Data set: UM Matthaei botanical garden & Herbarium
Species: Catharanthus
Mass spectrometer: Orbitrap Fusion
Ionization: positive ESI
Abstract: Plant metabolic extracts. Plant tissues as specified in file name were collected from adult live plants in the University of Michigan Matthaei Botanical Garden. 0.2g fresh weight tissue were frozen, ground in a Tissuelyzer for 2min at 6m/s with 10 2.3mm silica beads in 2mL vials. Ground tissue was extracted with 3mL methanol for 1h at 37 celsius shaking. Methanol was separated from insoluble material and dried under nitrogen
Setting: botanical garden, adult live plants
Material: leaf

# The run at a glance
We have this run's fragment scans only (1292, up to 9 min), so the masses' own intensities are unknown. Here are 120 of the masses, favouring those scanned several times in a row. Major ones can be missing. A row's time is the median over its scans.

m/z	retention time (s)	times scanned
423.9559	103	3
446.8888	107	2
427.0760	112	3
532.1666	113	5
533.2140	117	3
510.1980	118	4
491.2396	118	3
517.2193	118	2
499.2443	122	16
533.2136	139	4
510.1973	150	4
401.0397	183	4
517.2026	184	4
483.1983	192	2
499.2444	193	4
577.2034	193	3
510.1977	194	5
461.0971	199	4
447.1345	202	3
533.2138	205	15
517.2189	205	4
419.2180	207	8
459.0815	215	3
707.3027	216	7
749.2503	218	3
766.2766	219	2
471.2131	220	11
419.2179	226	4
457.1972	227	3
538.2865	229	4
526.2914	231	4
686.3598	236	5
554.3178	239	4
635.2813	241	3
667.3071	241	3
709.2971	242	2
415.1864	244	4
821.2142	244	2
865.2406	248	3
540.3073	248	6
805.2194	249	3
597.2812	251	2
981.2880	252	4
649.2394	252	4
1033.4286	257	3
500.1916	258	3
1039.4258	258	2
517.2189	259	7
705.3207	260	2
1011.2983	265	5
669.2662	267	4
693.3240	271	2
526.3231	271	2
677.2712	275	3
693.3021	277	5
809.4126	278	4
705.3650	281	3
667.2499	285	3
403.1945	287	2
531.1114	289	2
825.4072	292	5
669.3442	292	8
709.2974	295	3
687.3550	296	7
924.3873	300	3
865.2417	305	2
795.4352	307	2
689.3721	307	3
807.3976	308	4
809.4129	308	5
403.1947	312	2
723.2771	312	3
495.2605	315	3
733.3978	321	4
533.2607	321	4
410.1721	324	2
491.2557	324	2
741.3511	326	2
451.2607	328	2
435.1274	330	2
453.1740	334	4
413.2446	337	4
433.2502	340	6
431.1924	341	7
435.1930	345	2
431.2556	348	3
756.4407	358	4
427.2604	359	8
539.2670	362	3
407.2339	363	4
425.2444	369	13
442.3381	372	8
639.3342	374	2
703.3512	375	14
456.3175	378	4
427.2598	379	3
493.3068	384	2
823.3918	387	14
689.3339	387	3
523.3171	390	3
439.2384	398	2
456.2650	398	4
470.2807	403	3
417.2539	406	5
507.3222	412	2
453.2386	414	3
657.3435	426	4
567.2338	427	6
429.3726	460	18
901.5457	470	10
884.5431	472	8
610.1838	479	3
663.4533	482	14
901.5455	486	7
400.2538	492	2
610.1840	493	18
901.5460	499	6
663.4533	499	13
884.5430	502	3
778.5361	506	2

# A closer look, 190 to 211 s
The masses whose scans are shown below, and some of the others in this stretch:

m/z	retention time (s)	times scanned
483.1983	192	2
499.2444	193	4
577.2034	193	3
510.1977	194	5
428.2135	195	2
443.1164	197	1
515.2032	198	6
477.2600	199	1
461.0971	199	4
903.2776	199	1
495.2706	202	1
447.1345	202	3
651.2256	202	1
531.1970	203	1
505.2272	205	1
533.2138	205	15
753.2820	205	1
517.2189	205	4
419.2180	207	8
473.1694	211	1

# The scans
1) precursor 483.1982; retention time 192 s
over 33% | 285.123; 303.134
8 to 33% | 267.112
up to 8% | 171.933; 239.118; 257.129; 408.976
C22H31N2O10+; most likely C22H30N2O10 as [M+H]+. No structure assigned. Confidence 0.75.
Peak formulas, by exact mass: 303.134 C16H19N2O4+; 285.123 C16H17N2O3+; 239.118 C15H15N2O+

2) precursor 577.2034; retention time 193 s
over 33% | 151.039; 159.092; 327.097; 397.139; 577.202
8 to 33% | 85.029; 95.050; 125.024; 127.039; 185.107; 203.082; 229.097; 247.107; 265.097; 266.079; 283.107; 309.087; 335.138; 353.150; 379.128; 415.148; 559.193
C27H33N2O12+; most likely C27H32N2O12 as [M+H]+. No structure assigned. Confidence 0.97. Likely class: Prenol lipids.
Peak formulas, by exact mass: 577.202 C27H33N2O12+ precursor; 559.193 C27H31N2O11+ (loss of H2O); 415.148 C18H25NO10+•; 397.139 C21H21N2O6+; 379.128 C21H19N2O5+; 353.150 C20H21N2O4+; 335.138 C20H19N2O3+; 327.097 C17H15N2O5+; 309.087 C17H13N2O4+; 283.107 C16H15N2O3+; 266.079 C13H14O6+•; 265.097 C16H13N2O2+; 247.107 C13H15N2O3+; 229.097 C13H13N2O2+; 203.082 C11H11N2O2+; 185.107 C12H13N2+; 159.092 C10H11N2+; 151.039 C8H7O3+; 127.039 C6H7O3+; 125.024 C6H5O3+; 95.050 C6H7O+; 85.029 C4H5O2+

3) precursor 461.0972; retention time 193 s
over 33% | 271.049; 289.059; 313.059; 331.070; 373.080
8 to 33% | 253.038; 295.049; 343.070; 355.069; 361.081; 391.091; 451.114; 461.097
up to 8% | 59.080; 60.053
Likely metal adduct ion. Confidence 0.74.

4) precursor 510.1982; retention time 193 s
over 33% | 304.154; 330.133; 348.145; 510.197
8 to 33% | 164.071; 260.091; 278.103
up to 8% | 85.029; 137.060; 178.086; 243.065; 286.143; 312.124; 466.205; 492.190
C24H32NO11+; most likely C24H31NO11 as [M+H]+. No structure assigned. Confidence 0.99.
Peak formulas, by exact mass: 510.197 C24H32NO11+ precursor; 348.145 C18H22NO6+; 330.133 C18H20NO5+; 312.124 C18H18NO4+; 304.154 C17H22NO4+; 286.143 C17H20NO3+; 278.103 C14H16NO5+; 260.091 C14H14NO4+; 164.071 C9H10NO2+; 137.060 C8H9O2+
Possible structures for C24H31NO11 [M+H]+ (probability): C=CC1C(OC2OC(CO)C(O)C(O)C2O)OC=C(C(=O)O)C1CC1NCCc2cc(O)c(O)cc21 (in silico): 0.21; C=CC1C(OC2OC(CO)C(O)C(O)C2O)OC=C(C(=O)O)C1C=CC1=CC(C(=O)O)=CN(CC)C1: 0.04; other: 0.75

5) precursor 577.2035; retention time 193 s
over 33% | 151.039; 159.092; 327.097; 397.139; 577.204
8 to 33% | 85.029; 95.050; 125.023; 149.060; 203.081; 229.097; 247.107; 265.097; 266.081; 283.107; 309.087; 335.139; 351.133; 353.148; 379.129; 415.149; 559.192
C27H33N2O12+; most likely C27H32N2O12 as [M+H]+. No structure assigned. Confidence 0.97.
Peak formulas, by exact mass: 577.204 C27H33N2O12+ precursor; 559.192 C27H31N2O11+ (loss of H2O); 415.149 C21H23N2O7+; 397.139 C21H21N2O6+; 379.129 C21H19N2O5+; 353.148 C20H21N2O4+; 351.133 C20H19N2O4+; 335.139 C20H19N2O3+; 327.097 C17H15N2O5+; 309.087 C17H13N2O4+; 283.107 C16H15N2O3+; 266.081 C16H12NO3+; 265.097 C16H13N2O2+; 247.107 C13H15N2O3+; 229.097 C13H13N2O2+; 203.081 C11H11N2O2+; 159.092 C10H11N2+; 151.039 C8H7O3+; 149.060 C9H9O2+; 125.023 C6H5O3+; 95.050 C6H7O+; 85.029 C4H5O2+

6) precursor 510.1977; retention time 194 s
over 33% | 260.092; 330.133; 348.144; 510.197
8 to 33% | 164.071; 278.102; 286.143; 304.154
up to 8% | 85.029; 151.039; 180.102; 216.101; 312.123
The ion is C24H32NO11+. Confidence 1.00.
Peak formulas, by exact mass: 510.197 C24H32NO11+ precursor; 348.144 C18H22NO6+; 330.133 C18H20NO5+; 312.123 C18H18NO4+; 304.154 C17H22NO4+; 286.143 C17H20NO3+; 278.102 C14H16NO5+; 260.092 C14H14NO4+; 164.071 C9H10NO2+

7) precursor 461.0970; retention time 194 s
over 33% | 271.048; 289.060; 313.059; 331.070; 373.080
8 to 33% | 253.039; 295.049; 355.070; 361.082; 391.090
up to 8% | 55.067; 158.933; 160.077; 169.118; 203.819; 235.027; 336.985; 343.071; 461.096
Likely metal adduct ion. Confidence 0.74.

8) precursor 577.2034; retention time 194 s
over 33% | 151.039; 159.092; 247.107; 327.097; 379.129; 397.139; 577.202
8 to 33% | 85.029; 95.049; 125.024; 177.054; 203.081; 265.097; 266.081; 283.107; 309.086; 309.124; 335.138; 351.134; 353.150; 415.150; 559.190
C27H33N2O12+; most likely C27H32N2O12 as [M+H]+. No structure assigned. Confidence 0.97.
Peak formulas, by exact mass: 577.202 C27H33N2O12+ precursor; 559.190 C27H31N2O11+ (loss of H2O); 415.150 C21H23N2O7+; 397.139 C21H21N2O6+; 379.129 C21H19N2O5+; 353.150 C20H21N2O4+; 351.134 C20H19N2O4+; 335.138 C20H19N2O3+; 327.097 C17H15N2O5+; 309.124 C18H17N2O3+; 309.086 C17H13N2O4+; 283.107 C16H15N2O3+; 266.081 C16H12NO3+; 265.097 C16H13N2O2+; 247.107 C13H15N2O3+; 203.081 C11H11N2O2+; 177.054 C10H9O3+; 159.092 C10H11N2+; 151.039 C8H7O3+; 125.024 C6H5O3+; 95.049 C6H7O+; 85.029 C4H5O2+

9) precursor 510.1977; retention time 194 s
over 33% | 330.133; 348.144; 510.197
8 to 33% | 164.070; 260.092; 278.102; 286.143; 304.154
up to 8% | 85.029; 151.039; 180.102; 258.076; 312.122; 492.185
The ion is C24H32NO11+. Confidence 1.00.
Peak formulas, by exact mass: 510.197 C24H32NO11+ precursor; 348.144 C18H22NO6+; 330.133 C18H20NO5+; 312.122 C18H18NO4+; 304.154 C17H22NO4+; 286.143 C17H20NO3+; 278.102 C14H16NO5+; 260.092 C14H14NO4+; 164.070 C9H10NO2+; 85.029 C4H5O2+

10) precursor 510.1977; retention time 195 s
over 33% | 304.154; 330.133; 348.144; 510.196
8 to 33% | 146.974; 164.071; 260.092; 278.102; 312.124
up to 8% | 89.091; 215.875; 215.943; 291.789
C24H32NO11+; most likely C24H31NO11 as [M+H]+. No structure assigned. Confidence 0.99.
Peak formulas, by exact mass: 510.196 C24H32NO11+ precursor; 348.144 C18H22NO6+; 330.133 C18H20NO5+; 312.124 C18H18NO4+; 304.154 C17H22NO4+; 278.102 C14H16NO5+; 260.092 C14H14NO4+; 164.071 C9H10NO2+
Possible structures for C24H31NO11 [M+H]+ (probability): C=CC1C(OC2OC(CO)C(O)C(O)C2O)OC=C(C(=O)O)C1CC1NCCc2cc(O)c(O)cc21 (in silico): 0.21; C=CC1C(OC2OC(CO)C(O)C(O)C2O)OC=C(C(=O)O)C1C=CC1=CC(C(=O)O)=CN(CC)C1: 0.04; other: 0.75

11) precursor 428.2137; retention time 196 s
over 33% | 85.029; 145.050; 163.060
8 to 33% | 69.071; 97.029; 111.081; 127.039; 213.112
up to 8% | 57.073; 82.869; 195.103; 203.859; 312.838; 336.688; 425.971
C17H34NO11+; most likely C17H30O11 as [M+NH4]+. No structure assigned. Confidence 0.98.
Peak formulas, by exact mass: 213.112 C11H17O4+; 163.060 C6H11O5+; 145.050 C6H9O4+; 127.039 C6H7O3+; 111.081 C7H11O+; 97.029 C5H5O2+; 85.029 C4H5O2+; 69.071 C5H9+
Possible structures for C17H30O11 [M+NH4]+ (probability): CC(C)=CCOC1OC(COC2OC(CO)C(O)C(O)C2O)C(O)C(O)C1O: 0.27; Lentztrehalose B, CC(C)=CCOC1C(CO)OC(OC2OC(CO)C(O)C(O)C2O)C(O)C1O: 0.03; other: 0.70

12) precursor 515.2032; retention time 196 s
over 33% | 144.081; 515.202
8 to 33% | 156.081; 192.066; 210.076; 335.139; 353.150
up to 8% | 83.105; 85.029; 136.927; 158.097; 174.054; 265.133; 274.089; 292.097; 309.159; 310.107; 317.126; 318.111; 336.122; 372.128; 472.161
C26H31N2O9+; most likely C26H30N2O9 as [M+H]+. No structure assigned. Confidence 0.99.
Peak formulas, by exact mass: 515.202 C26H31N2O9+ precursor; 472.161 C24H26NO9+ (loss of C2H5N); 372.128 C16H22NO9+; 353.150 C20H21N2O4+; 336.122 C20H18NO4+; 335.139 C20H19N2O3+; 318.111 C20H16NO3+; 310.107 C18H16NO4+; 309.159 C19H21N2O2+; 292.097 C18H14NO3+; 265.133 C17H17N2O+; 210.076 C10H12NO4+; 192.066 C10H10NO3+; 174.054 C10H8NO2+; 158.097 C11H12N+; 156.081 C11H10N+; 144.081 C10H10N+; 85.029 C4H5O2+

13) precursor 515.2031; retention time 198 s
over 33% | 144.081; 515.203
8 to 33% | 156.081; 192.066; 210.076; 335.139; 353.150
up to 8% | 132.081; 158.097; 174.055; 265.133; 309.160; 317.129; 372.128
C26H31N2O9+; most likely C26H30N2O9 as [M+H]+. No structure assigned. Confidence 0.99.
Peak formulas, by exact mass: 515.203 C26H31N2O9+ precursor; 372.128 C16H22NO9+; 353.150 C20H21N2O4+; 335.139 C20H19N2O3+; 317.129 C20H17N2O2+; 309.160 C19H21N2O2+; 265.133 C17H17N2O+; 210.076 C10H12NO4+; 192.066 C10H10NO3+; 174.055 C10H8NO2+; 156.081 C11H10N+; 144.081 C10H10N+

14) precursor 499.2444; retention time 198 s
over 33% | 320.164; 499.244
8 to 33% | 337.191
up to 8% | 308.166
C27H35N2O7+; most likely C27H34N2O7 as [M+H]+. No structure assigned. Confidence 0.97.
Peak formulas, by exact mass: 499.244 C27H35N2O7+ precursor; 337.191 C21H25N2O2+; 320.164 C21H22NO2+; 308.166 C20H22NO2+

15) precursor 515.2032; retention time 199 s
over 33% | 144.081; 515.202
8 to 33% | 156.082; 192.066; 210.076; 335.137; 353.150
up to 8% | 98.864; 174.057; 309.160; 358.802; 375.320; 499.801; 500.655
C26H31N2O9+; most likely C26H30N2O9 as [M+H]+. No structure assigned. Confidence 0.98. Likely class: Indoles and derivatives.
Peak formulas, by exact mass: 515.202 C26H31N2O9+ precursor; 353.150 C20H21N2O4+; 335.137 C17H21NO6+•; 309.160 C19H21N2O2+; 210.076 C10H12NO4+; 192.066 C10H10NO3+; 156.082 C11H10N+; 144.081 C10H10N+

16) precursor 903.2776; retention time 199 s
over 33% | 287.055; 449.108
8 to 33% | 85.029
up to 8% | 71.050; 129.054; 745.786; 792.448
[M+H]+ of C39H50O24; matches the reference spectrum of CC1OC(OCC2OC(Oc3c(-c4ccc(O)cc4)oc4cc(OC5OC(CO)C(O)C(O)C5OC5OC(C)C(O)C(O)C5O)cc(O)c4c3=O)C(O)C(O)C2O)C(O)C(O)C1O. A positional isomer or stereoisomer could give the same spectrum.
Peak formulas, by exact mass: 449.108 C21H21O11+; 287.055 C15H11O6+; 129.054 C6H9O3+; 85.029 C4H5O2+

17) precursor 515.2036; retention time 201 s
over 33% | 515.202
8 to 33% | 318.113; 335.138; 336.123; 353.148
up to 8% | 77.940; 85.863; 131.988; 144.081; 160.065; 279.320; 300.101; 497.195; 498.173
C26H31N2O9+; most likely C26H30N2O9 as [M+H]+. No structure assigned. Confidence 0.78.
Peak formulas, by exact mass: 515.202 C26H31N2O9+ precursor; 353.148 C20H21N2O4+; 336.123 C20H18NO4+; 335.138 C20H19N2O3+; 318.113 C20H16NO3+; 144.081 C10H10N+

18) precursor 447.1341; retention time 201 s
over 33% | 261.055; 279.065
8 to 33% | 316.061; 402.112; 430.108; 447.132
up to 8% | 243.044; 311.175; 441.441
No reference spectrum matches. Tentative formulas, best first: C20H23N4O6S+ 0.70; C23H24N2NaO4S+ 0.19. Assuming C20H23N4O6S+: assigned ions: 430.108 C20H20N3O6S+, 402.112 C19H20N3O5S+, 311.175 C19H23N2O2+. Neutral losses: NH3 to 430.108, CH3NO to 402.112.

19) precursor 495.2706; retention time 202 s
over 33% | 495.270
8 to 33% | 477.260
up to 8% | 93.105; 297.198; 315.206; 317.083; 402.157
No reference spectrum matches. No formula scored well. Neutral losses: H2O to 477.260, C6H12O6 to 315.206.

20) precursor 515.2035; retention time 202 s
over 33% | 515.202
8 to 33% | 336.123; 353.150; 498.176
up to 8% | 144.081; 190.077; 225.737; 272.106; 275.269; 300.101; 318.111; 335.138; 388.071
C26H31N2O9+; most likely C26H30N2O9 as [M+H]+. No structure assigned. Confidence 0.78.
Peak formulas, by exact mass: 515.202 C26H31N2O9+ precursor; 498.176 C26H28NO9+ (loss of NH3); 353.150 C20H21N2O4+; 336.123 C20H18NO4+; 335.138 C20H19N2O3+; 318.111 C20H16NO3+; 272.106 C16H16O4+•; 190.077 C15H10+•; 144.081 C10H10N+

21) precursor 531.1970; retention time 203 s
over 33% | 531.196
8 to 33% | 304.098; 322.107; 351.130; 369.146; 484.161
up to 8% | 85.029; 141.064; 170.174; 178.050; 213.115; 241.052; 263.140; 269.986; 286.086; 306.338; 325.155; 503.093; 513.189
Best ion formula, uncertain: C26H31N2O10+. This ion alone may not settle the call. Confidence 0.53.
Peak formulas, by exact mass: 531.196 C26H31N2O10+ precursor; 513.189 C26H29N2O9+ (loss of H2O); 484.161 C25H26NO9+ (loss of CH5NO); 369.146 C20H21N2O5+; 351.130 C14H23O10+; 325.155 C19H21N2O3+; 322.107 C19H16NO4+; 304.098 C19H14NO3+; 286.086 C19H12NO2+; 263.140 C14H19N2O3+; 213.115 C14H15NO+•; 178.050 C9H8NO3+; 85.029 C4H5O2+

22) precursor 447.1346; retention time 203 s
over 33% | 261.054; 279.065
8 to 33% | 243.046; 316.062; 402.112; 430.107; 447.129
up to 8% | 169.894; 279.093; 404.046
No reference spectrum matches. Tentative formulas, best first: C28H19N2O4+ 0.47; C22H25Cl2N4O2+ 0.28; C23H24N2NaO4S+ 0.16. Neutral losses: CH3NO to 402.112.

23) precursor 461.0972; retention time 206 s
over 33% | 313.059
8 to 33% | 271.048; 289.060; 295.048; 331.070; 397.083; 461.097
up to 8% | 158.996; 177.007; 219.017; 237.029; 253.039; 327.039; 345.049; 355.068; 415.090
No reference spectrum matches. Tentative formulas, best first: C16H21N4O10S+ 0.55. Top candidate: [M+H]+ of C16H20N4O10S. Assuming C16H21N4O10S+: peaks explained: 415.090 C15H19N4O8S+, 397.083 C15H17N4O7S+.

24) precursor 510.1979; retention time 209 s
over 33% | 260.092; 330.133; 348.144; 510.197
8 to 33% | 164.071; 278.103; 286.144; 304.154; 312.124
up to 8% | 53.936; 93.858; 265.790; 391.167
C24H32NO11+; most likely C24H31NO11 as [M+H]+. No structure assigned. Confidence 0.99.
Peak formulas, by exact mass: 510.197 C24H32NO11+ precursor; 348.144 C18H22NO6+; 330.133 C18H20NO5+; 312.124 C18H18NO4+; 304.154 C17H22NO4+; 286.144 C17H20NO3+; 278.103 C14H16NO5+; 260.092 C14H14NO4+; 164.071 C9H10NO2+
Possible structures for C24H31NO11 [M+H]+ (probability): C=CC1C(OC2OC(CO)C(O)C(O)C2O)OC=C(C(=O)O)C1CC1NCCc2cc(O)c(O)cc21 (in silico): 0.21; C=CC1C(OC2OC(CO)C(O)C(O)C2O)OC=C(C(=O)O)C1C=CC1=CC(C(=O)O)=CN(CC)C1: 0.04; other: 0.75

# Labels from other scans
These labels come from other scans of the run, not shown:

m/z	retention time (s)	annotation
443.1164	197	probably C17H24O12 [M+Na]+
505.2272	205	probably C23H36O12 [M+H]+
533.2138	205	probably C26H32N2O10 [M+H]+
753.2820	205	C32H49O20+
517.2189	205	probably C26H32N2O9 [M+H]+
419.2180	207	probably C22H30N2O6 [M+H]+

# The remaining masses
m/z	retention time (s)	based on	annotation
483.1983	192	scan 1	probably C22H30N2O10 [M+H]+
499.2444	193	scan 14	probably C27H34N2O7 [M+H]+
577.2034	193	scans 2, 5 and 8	probably C27H32N2O12 [M+H]+
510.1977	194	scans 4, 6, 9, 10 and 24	probably C24H31NO11 [M+H]+
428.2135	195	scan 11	probably C17H30O11 [M+NH4]+
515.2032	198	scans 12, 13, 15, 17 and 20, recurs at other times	probably C26H30N2O9 [M+H]+ (perhaps background, or a peak's tail)
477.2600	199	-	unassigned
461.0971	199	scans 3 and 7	probably a metal adduct ion
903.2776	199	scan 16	putatively CC1OC(OCC2OC(Oc3c(-c4ccc(O)cc4)oc4cc(OC5OC(CO)C(O)C(O)C5OC5OC(C)C(O)C(O)C5O)cc(O)c4c3=O)C(O)C(O)C2O)C(O)C(O)C1O or an isomer, C39H50O24 [M+H]+
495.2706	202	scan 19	unassigned
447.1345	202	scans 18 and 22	unassigned
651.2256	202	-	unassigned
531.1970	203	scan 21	tentatively C26H31N2O10+
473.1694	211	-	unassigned